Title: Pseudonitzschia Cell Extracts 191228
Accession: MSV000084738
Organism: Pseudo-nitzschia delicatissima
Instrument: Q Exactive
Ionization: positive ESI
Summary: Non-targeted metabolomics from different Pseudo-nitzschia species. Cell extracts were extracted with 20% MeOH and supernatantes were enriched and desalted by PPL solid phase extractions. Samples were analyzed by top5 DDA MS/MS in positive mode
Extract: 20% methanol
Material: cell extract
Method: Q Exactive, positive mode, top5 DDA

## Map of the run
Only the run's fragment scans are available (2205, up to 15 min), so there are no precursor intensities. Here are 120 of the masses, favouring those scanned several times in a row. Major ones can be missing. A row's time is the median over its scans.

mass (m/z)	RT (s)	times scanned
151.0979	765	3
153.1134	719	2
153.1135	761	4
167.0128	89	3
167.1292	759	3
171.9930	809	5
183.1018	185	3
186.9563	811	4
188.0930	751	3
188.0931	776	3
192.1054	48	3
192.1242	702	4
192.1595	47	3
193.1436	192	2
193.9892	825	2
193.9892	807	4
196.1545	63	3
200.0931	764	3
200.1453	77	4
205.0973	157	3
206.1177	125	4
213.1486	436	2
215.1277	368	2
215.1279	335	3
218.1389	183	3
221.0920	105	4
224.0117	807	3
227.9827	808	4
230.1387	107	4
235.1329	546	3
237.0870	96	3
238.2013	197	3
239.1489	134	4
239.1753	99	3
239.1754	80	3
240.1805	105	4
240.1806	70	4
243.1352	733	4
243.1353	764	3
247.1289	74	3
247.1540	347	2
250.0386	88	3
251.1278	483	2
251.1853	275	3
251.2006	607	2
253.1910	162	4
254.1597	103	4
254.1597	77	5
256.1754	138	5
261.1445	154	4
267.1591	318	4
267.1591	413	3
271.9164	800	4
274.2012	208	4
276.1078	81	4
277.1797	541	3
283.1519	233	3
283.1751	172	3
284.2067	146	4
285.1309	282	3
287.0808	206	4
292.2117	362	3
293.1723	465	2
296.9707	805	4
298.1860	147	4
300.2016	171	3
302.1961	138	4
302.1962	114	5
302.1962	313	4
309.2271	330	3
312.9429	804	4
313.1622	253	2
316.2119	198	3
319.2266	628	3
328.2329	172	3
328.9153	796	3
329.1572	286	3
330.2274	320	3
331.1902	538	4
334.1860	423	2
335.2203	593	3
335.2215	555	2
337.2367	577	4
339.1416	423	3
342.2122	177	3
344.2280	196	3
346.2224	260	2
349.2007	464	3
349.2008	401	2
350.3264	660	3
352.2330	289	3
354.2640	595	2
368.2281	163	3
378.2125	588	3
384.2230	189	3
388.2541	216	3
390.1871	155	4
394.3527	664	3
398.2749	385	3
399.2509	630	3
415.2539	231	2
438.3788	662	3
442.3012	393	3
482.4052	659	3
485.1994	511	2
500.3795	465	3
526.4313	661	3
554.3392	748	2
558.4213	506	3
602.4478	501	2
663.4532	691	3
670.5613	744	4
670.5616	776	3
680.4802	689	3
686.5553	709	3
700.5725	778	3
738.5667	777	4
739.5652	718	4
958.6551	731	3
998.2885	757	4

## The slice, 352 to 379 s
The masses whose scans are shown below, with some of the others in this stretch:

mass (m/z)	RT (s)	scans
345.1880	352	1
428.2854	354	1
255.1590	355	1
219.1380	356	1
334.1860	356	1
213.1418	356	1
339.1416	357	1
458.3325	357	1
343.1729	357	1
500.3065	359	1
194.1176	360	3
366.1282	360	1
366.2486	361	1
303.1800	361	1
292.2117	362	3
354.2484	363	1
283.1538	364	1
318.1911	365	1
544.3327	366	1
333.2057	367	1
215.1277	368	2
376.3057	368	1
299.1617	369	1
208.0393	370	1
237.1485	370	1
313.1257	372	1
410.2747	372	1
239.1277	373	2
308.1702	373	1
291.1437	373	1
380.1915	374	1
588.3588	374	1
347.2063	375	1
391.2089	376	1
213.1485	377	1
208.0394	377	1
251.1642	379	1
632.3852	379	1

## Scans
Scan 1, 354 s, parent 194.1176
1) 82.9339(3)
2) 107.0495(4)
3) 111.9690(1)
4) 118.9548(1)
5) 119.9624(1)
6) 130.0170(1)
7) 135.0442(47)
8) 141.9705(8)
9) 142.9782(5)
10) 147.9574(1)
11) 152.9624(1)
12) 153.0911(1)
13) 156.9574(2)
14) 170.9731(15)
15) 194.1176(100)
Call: Losses from the precursor: C3H9N to 135.0442. Best ion formula, uncertain: C11H16NO2+. The call may need more than this one scan. Confidence 0.76.

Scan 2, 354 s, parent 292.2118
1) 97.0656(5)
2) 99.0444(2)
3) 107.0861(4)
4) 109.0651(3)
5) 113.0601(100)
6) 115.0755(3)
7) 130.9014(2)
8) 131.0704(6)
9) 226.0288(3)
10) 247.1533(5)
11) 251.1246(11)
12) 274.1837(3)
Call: C14H30NO5+; most likely C14H26O5 as [M+NH4]+. No structure assigned. Confidence 0.90.

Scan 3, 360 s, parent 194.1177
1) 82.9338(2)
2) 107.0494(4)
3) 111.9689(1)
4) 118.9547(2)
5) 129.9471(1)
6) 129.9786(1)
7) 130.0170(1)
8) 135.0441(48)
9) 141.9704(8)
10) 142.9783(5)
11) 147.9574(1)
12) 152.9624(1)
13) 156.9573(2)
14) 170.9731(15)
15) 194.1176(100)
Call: Losses from the precursor: C3H9N to 135.0441. Best ion formula, uncertain: C11H16NO2+. The call may need more than this one scan. Confidence 0.76.

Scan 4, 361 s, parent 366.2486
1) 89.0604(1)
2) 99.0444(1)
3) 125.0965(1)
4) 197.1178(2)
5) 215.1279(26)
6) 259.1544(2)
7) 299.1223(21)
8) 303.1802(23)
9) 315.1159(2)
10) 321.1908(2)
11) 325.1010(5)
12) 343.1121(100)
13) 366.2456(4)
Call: Best ion formula, uncertain: C17H36NO7+. This ion alone may not settle the call. Much of the strong signal is not assigned to this ion.

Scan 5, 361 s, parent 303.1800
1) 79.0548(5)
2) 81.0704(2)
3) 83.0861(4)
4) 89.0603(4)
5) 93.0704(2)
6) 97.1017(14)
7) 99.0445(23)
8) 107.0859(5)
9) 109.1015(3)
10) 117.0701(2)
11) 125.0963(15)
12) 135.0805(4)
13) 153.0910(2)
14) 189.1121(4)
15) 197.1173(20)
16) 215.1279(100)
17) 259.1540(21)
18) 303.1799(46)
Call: Composition C15H27O6+; not identified further. Confidence 0.96.

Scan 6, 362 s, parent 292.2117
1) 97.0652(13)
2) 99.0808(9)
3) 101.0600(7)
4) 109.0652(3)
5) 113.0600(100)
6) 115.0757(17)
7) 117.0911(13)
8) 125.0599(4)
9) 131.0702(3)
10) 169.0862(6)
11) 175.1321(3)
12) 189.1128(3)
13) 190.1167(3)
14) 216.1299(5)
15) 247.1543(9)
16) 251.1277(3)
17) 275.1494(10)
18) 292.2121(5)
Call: C14H30NO5+; most likely C14H26O5 as [M+NH4]+. No structure assigned. Confidence 0.88.

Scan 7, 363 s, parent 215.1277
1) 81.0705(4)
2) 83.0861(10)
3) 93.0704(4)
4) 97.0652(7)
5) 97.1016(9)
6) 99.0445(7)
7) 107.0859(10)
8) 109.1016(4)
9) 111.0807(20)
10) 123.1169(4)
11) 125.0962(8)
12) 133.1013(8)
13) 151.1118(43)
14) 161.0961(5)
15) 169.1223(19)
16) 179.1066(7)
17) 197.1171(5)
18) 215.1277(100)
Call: Composition C11H19O4+; not identified further. Confidence 1.00.

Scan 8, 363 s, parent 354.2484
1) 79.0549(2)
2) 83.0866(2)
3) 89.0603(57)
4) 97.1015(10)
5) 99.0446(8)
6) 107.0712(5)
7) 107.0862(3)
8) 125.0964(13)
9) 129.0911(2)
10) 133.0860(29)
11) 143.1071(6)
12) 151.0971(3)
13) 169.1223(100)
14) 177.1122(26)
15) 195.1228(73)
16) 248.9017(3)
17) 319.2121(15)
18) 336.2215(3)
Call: C16H36NO7+; most likely C16H32O7 as [M+NH4]+. No structure assigned. Confidence 0.95.

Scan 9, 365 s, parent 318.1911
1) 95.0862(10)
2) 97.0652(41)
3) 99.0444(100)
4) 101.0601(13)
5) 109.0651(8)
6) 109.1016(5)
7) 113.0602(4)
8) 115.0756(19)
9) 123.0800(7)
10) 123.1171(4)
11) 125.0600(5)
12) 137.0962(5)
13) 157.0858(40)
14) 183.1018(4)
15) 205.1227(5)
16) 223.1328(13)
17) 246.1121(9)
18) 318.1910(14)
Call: C15H28NO6+; most likely C15H24O6 as [M+NH4]+. No structure assigned. Confidence 0.90.

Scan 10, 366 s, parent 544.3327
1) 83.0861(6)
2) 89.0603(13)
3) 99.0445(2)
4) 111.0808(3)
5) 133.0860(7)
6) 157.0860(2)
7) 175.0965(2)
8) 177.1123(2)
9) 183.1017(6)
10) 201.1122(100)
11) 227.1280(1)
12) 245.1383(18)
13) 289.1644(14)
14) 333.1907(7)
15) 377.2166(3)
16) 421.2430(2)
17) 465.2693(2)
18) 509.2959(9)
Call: Tentatively O=C(CCCCCCC(=O)OCCOCCOCCOCCO)OCCOCCOCCOCCO (C24H46O12, [M+NH4]+). Confidence 0.62. Class: Fatty Acyls.
Ranked candidates for C24H46O12 [M+NH4]+: 0.62 O=C(CCCCCCC(=O)OCCOCCOCCOCCO)OCCOCCOCCOCCO; 0.38 other

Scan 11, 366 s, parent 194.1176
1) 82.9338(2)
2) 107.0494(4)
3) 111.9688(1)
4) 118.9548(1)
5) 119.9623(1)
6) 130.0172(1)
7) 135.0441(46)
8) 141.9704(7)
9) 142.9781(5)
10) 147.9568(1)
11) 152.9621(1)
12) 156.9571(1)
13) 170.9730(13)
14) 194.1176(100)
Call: Losses from the precursor: C3H9N to 135.0441. Best ion formula, uncertain: C11H16NO2+. This ion alone may not settle the call. Confidence 0.76.

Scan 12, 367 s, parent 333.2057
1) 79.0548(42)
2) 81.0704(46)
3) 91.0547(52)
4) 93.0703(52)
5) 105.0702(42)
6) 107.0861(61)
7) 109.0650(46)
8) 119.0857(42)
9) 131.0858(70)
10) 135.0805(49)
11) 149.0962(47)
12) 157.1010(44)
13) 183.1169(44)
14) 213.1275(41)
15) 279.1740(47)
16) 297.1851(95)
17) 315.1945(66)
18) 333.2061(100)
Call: Composition C20H29O4+; not identified further. Confidence 1.00.

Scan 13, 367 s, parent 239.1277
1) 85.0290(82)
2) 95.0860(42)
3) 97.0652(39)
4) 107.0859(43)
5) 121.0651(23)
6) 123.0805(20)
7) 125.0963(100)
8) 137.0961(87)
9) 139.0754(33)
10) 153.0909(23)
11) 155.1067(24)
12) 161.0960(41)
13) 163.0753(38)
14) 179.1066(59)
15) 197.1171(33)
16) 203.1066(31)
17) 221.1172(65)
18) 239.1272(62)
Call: C13H19O4+; most likely C13H18O4 as [M+H]+. No structure assigned. Confidence 0.96.

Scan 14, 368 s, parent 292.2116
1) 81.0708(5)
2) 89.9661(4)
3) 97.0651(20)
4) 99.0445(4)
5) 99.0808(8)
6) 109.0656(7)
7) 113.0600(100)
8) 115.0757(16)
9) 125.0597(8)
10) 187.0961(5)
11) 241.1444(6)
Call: C14H30NO5+; most likely C14H26O5 as [M+NH4]+. No structure assigned. Confidence 0.87.

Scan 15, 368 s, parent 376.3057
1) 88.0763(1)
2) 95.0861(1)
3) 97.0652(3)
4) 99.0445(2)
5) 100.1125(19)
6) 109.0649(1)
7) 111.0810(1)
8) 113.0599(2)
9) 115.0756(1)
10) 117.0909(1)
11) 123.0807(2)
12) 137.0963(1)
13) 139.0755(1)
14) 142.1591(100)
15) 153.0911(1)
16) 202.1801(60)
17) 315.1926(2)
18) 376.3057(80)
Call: Best ion formula, uncertain: C20H42NO5+. Confidence 0.72.

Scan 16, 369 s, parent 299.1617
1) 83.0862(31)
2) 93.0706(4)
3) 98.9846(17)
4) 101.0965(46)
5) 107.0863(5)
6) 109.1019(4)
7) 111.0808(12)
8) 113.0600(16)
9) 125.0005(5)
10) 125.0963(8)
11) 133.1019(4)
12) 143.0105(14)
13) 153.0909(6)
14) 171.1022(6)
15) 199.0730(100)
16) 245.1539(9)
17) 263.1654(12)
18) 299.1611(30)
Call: Tentatively Bis(2-butoxyethyl) hydrogen phosphate, CCCCOCCOP(=O)(O)OCCOCCCC (C12H27O6P, [M+H]+). Confidence 0.58. Class: Organic phosphoric acids and derivatives.
Ranked candidates for C12H27O6P [M+H]+: 0.58 Bis(2-butoxyethyl) hydrogen phosphate, CCCCOCCOP(=O)(O)OCCOCCCC; 0.42 other

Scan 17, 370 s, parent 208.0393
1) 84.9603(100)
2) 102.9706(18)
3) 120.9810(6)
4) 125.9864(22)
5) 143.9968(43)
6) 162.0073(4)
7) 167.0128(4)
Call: Probably not a sample metabolite as such: calcium adduct ion, CaC7H10N3O2+. Confidence 0.80.

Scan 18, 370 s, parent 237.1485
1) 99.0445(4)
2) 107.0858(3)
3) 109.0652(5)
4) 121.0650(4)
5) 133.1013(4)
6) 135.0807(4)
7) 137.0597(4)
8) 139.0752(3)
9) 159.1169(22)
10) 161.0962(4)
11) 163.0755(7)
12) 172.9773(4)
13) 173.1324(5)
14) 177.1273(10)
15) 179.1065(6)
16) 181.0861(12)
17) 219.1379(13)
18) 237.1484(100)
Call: C14H21O3+; most likely C14H20O3 as [M+H]+. No structure assigned. Confidence 0.89.

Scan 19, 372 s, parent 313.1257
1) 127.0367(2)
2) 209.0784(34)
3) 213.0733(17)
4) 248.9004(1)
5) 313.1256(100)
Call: Tentatively COC(=O)CC(C)OC(=O)CC(C)OC(=O)CC(C)O (C13H22O7, [M+Na]+). Confidence 0.61.
Ranked candidates for C13H22O7 [M+Na]+: 0.61 COC(=O)CC(C)OC(=O)CC(C)OC(=O)CC(C)O; 0.39 other

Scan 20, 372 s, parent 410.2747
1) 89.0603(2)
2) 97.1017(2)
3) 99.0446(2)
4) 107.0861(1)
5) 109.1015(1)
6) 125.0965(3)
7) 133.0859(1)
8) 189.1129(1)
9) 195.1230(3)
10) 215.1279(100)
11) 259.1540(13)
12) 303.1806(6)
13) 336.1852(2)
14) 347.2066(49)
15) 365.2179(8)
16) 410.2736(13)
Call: C19H40NO8+; most likely C19H36O8 as [M+NH4]+. No structure assigned. Confidence 0.87.

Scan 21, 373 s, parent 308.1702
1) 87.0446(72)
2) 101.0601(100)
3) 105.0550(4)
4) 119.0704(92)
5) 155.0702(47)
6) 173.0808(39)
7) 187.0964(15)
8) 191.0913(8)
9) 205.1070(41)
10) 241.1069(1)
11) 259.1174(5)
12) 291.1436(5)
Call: Elutes with scan 19, and together they fit one molecule, C13H22O7, as [M+Na]+ there and [M+NH4]+ here. Tentatively COC(=O)CC(C)OC(=O)CC(C)OC(=O)CC(C)O (C13H22O7, [M+NH4]+). Confidence 0.51. Class: Carboxylic acids and derivatives.
Ranked candidates for C13H22O7 [M+NH4]+: 0.51 COC(=O)CC(C)OC(=O)CC(C)OC(=O)CC(C)O; 0.49 other

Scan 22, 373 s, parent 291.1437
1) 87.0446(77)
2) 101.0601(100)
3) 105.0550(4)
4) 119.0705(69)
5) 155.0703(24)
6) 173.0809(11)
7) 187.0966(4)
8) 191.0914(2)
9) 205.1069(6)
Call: Comes out with scan 19, and together they fit one molecule, C13H22O7, as [M+Na]+ there and [M+H]+ here. So this ion is probably C13H23O7+.
Ranked candidates for C13H22O7 [M+H]+: 0.34 COC(=O)CC(C)OC(=O)CC(C)OC(=O)CC(C)O; 0.66 other

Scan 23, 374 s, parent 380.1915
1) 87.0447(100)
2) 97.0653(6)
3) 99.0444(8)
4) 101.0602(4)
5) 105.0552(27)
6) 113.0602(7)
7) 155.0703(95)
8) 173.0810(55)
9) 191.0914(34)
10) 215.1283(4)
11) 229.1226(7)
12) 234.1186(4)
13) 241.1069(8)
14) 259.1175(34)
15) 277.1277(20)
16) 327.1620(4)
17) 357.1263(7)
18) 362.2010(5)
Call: Tentatively CC(O)CC(=O)OC(C)CC(=O)OC(C)CC(=O)OC(C)CC(=O)O or a related isomer (C16H26O9, [M+NH4]+). Confidence 0.51.
Ranked candidates for C16H26O9 [M+NH4]+: 0.33 CC(O)CC(=O)OC(C)CC(=O)OC(C)CC(=O)OC(C)CC(=O)O; 0.67 other

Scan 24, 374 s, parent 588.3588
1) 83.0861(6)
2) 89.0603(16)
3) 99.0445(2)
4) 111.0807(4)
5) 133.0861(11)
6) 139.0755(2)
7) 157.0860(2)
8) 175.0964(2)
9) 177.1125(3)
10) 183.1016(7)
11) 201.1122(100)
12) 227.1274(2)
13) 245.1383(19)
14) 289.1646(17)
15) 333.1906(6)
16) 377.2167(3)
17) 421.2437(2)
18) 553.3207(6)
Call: C26H54NO13+; most likely C26H50O13 as [M+NH4]+. No structure assigned. Confidence 0.99.
Ranked candidates for C26H50O13 [M+NH4]+: 0.19 O=C(CCCCCCC(=O)OCCOCCOCCOCCOCCO)OCCOCCOCCOCCO (in silico); 0.81 other

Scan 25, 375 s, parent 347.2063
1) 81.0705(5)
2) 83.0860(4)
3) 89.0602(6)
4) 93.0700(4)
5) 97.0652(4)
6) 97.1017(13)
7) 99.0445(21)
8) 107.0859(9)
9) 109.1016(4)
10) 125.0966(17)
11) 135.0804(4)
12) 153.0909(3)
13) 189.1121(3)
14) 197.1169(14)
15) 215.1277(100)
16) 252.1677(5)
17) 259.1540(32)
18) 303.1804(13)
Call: Tentatively 1,4,7,10,13-pentaoxacyclodocosane-14,22-dione, O=C1CCCCCCCC(=O)OCCOCCOCCOCCO1 or a related isomer (C17H30O7, [M+H]+). Confidence 0.51.
Ranked candidates: 0.27 1,4,7,10,13-pentaoxacyclodocosane-14,22-dione, O=C1CCCCCCCC(=O)OCCOCCOCCOCCO1 as [M+H]+; 0.06 bis[2-(2-hydroxyethoxy)ethyl] nonanedioate, O=C(CCCCCCCC(=O)OCCOCCO)OCCOCCO as [M+H-H2O]+; 0.67 other

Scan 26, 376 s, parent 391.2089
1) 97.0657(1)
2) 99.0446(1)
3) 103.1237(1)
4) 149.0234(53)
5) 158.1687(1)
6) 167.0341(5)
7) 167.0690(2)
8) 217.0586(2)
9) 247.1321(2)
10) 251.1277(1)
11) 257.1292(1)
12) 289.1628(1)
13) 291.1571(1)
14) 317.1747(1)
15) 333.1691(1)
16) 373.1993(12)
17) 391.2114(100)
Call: Losses from the precursor: H2O to 373.1993. Best ion formula, uncertain: C20H32NaO6+. Confidence 0.67.

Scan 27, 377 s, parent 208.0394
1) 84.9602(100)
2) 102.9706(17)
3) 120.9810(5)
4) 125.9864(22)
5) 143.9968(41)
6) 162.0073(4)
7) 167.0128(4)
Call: Probably not a sample metabolite as such: calcium adduct ion, CaC7H10N3O2+. Confidence 0.80.

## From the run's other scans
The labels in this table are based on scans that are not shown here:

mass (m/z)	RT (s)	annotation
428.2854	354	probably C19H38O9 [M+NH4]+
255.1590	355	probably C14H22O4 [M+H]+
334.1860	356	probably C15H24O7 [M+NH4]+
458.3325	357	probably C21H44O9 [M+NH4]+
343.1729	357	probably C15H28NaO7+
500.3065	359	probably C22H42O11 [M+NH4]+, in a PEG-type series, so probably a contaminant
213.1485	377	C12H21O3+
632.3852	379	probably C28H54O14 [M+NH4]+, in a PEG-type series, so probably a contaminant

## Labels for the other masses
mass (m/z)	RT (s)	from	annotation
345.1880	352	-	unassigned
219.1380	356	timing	probably [M+H-2H2O]+ of the molecule that gives 255.1590 (C14H22O4)
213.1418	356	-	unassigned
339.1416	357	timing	probably [M+Na]+ of the molecule that gives 334.1860 (C15H24O7)
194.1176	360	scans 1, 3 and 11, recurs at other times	tentatively C11H16NO2+ (perhaps background, or a peak's tail)
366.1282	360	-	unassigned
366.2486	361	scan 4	tentatively C17H36NO7+ (the spectrum may be mixed)
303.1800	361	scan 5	C15H27O6+, in a PEG-type series, so probably a contaminant
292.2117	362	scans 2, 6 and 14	probably C14H26O5 [M+NH4]+
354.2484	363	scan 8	probably C16H32O7 [M+NH4]+
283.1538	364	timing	probably [M+H-H2O]+ of the molecule that gives 318.1911 (C15H24O6)
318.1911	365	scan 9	probably C15H24O6 [M+NH4]+
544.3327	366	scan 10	tentatively O=C(CCCCCCC(=O)OCCOCCOCCOCCO)OCCOCCOCCOCCO, C24H46O12 [M+NH4]+, usually a lab contaminant
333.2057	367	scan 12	C20H29O4+
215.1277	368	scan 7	C11H19O4+, in a PEG-type series, so probably a contaminant
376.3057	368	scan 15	tentatively C20H42NO5+
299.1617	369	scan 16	tentatively Bis(2-butoxyethyl) hydrogen phosphate, C12H27O6P [M+H]+, usually a lab contaminant
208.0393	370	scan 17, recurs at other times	probably a calcium adduct ion (perhaps background, or a peak's tail)
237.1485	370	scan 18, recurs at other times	probably C14H20O3 [M+H]+ (perhaps background, or a peak's tail)
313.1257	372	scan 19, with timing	probably [M+Na]+ of the molecule that gives 308.1702 (tentatively COC(=O)CC(C)OC(=O)CC(C)OC(=O)CC(C)O)
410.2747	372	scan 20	probably C19H36O8 [M+NH4]+
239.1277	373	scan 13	probably C13H18O4 [M+H]+
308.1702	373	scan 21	tentatively COC(=O)CC(C)OC(=O)CC(C)OC(=O)CC(C)O, C13H22O7 [M+NH4]+
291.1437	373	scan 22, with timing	probably [M+H]+ of the molecule that gives 308.1702 (tentatively COC(=O)CC(C)OC(=O)CC(C)OC(=O)CC(C)O)
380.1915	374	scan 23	tentatively CC(O)CC(=O)OC(C)CC(=O)OC(C)CC(=O)OC(C)CC(=O)O or an isomer, C16H26O9 [M+NH4]+
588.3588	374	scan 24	probably C26H50O13 [M+NH4]+, in a PEG-type series, so probably a contaminant
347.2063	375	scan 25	tentatively 1,4,7,10,13-pentaoxacyclodocosane-14,22-dione or an isomer, C17H30O7 [M+H]+, usually a lab contaminant
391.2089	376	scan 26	tentatively C20H32NaO6+
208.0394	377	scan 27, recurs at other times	probably a calcium adduct ion (perhaps background, or a peak's tail)
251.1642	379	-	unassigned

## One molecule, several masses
- At 355 s, 2 masses probably come from one molecule, C14H22O4: 255.1590 [M+H]+ and 219.1380 [M+H-2H2O]+.
- At 356 s, 2 masses probably come from one molecule, C15H24O7: 334.1860 [M+NH4]+ and 339.1416 [M+Na]+.
- At 365 s, 2 masses probably come from one molecule, C15H24O6: 318.1911 [M+NH4]+ and 283.1538 [M+H-H2O]+.
- At 373 s, 3 masses probably come from one molecule, tentatively COC(=O)CC(C)OC(=O)CC(C)OC(=O)CC(C)O (C13H22O7): 308.1702 [M+NH4]+, 291.1437 [M+H]+ and 313.1257 [M+Na]+.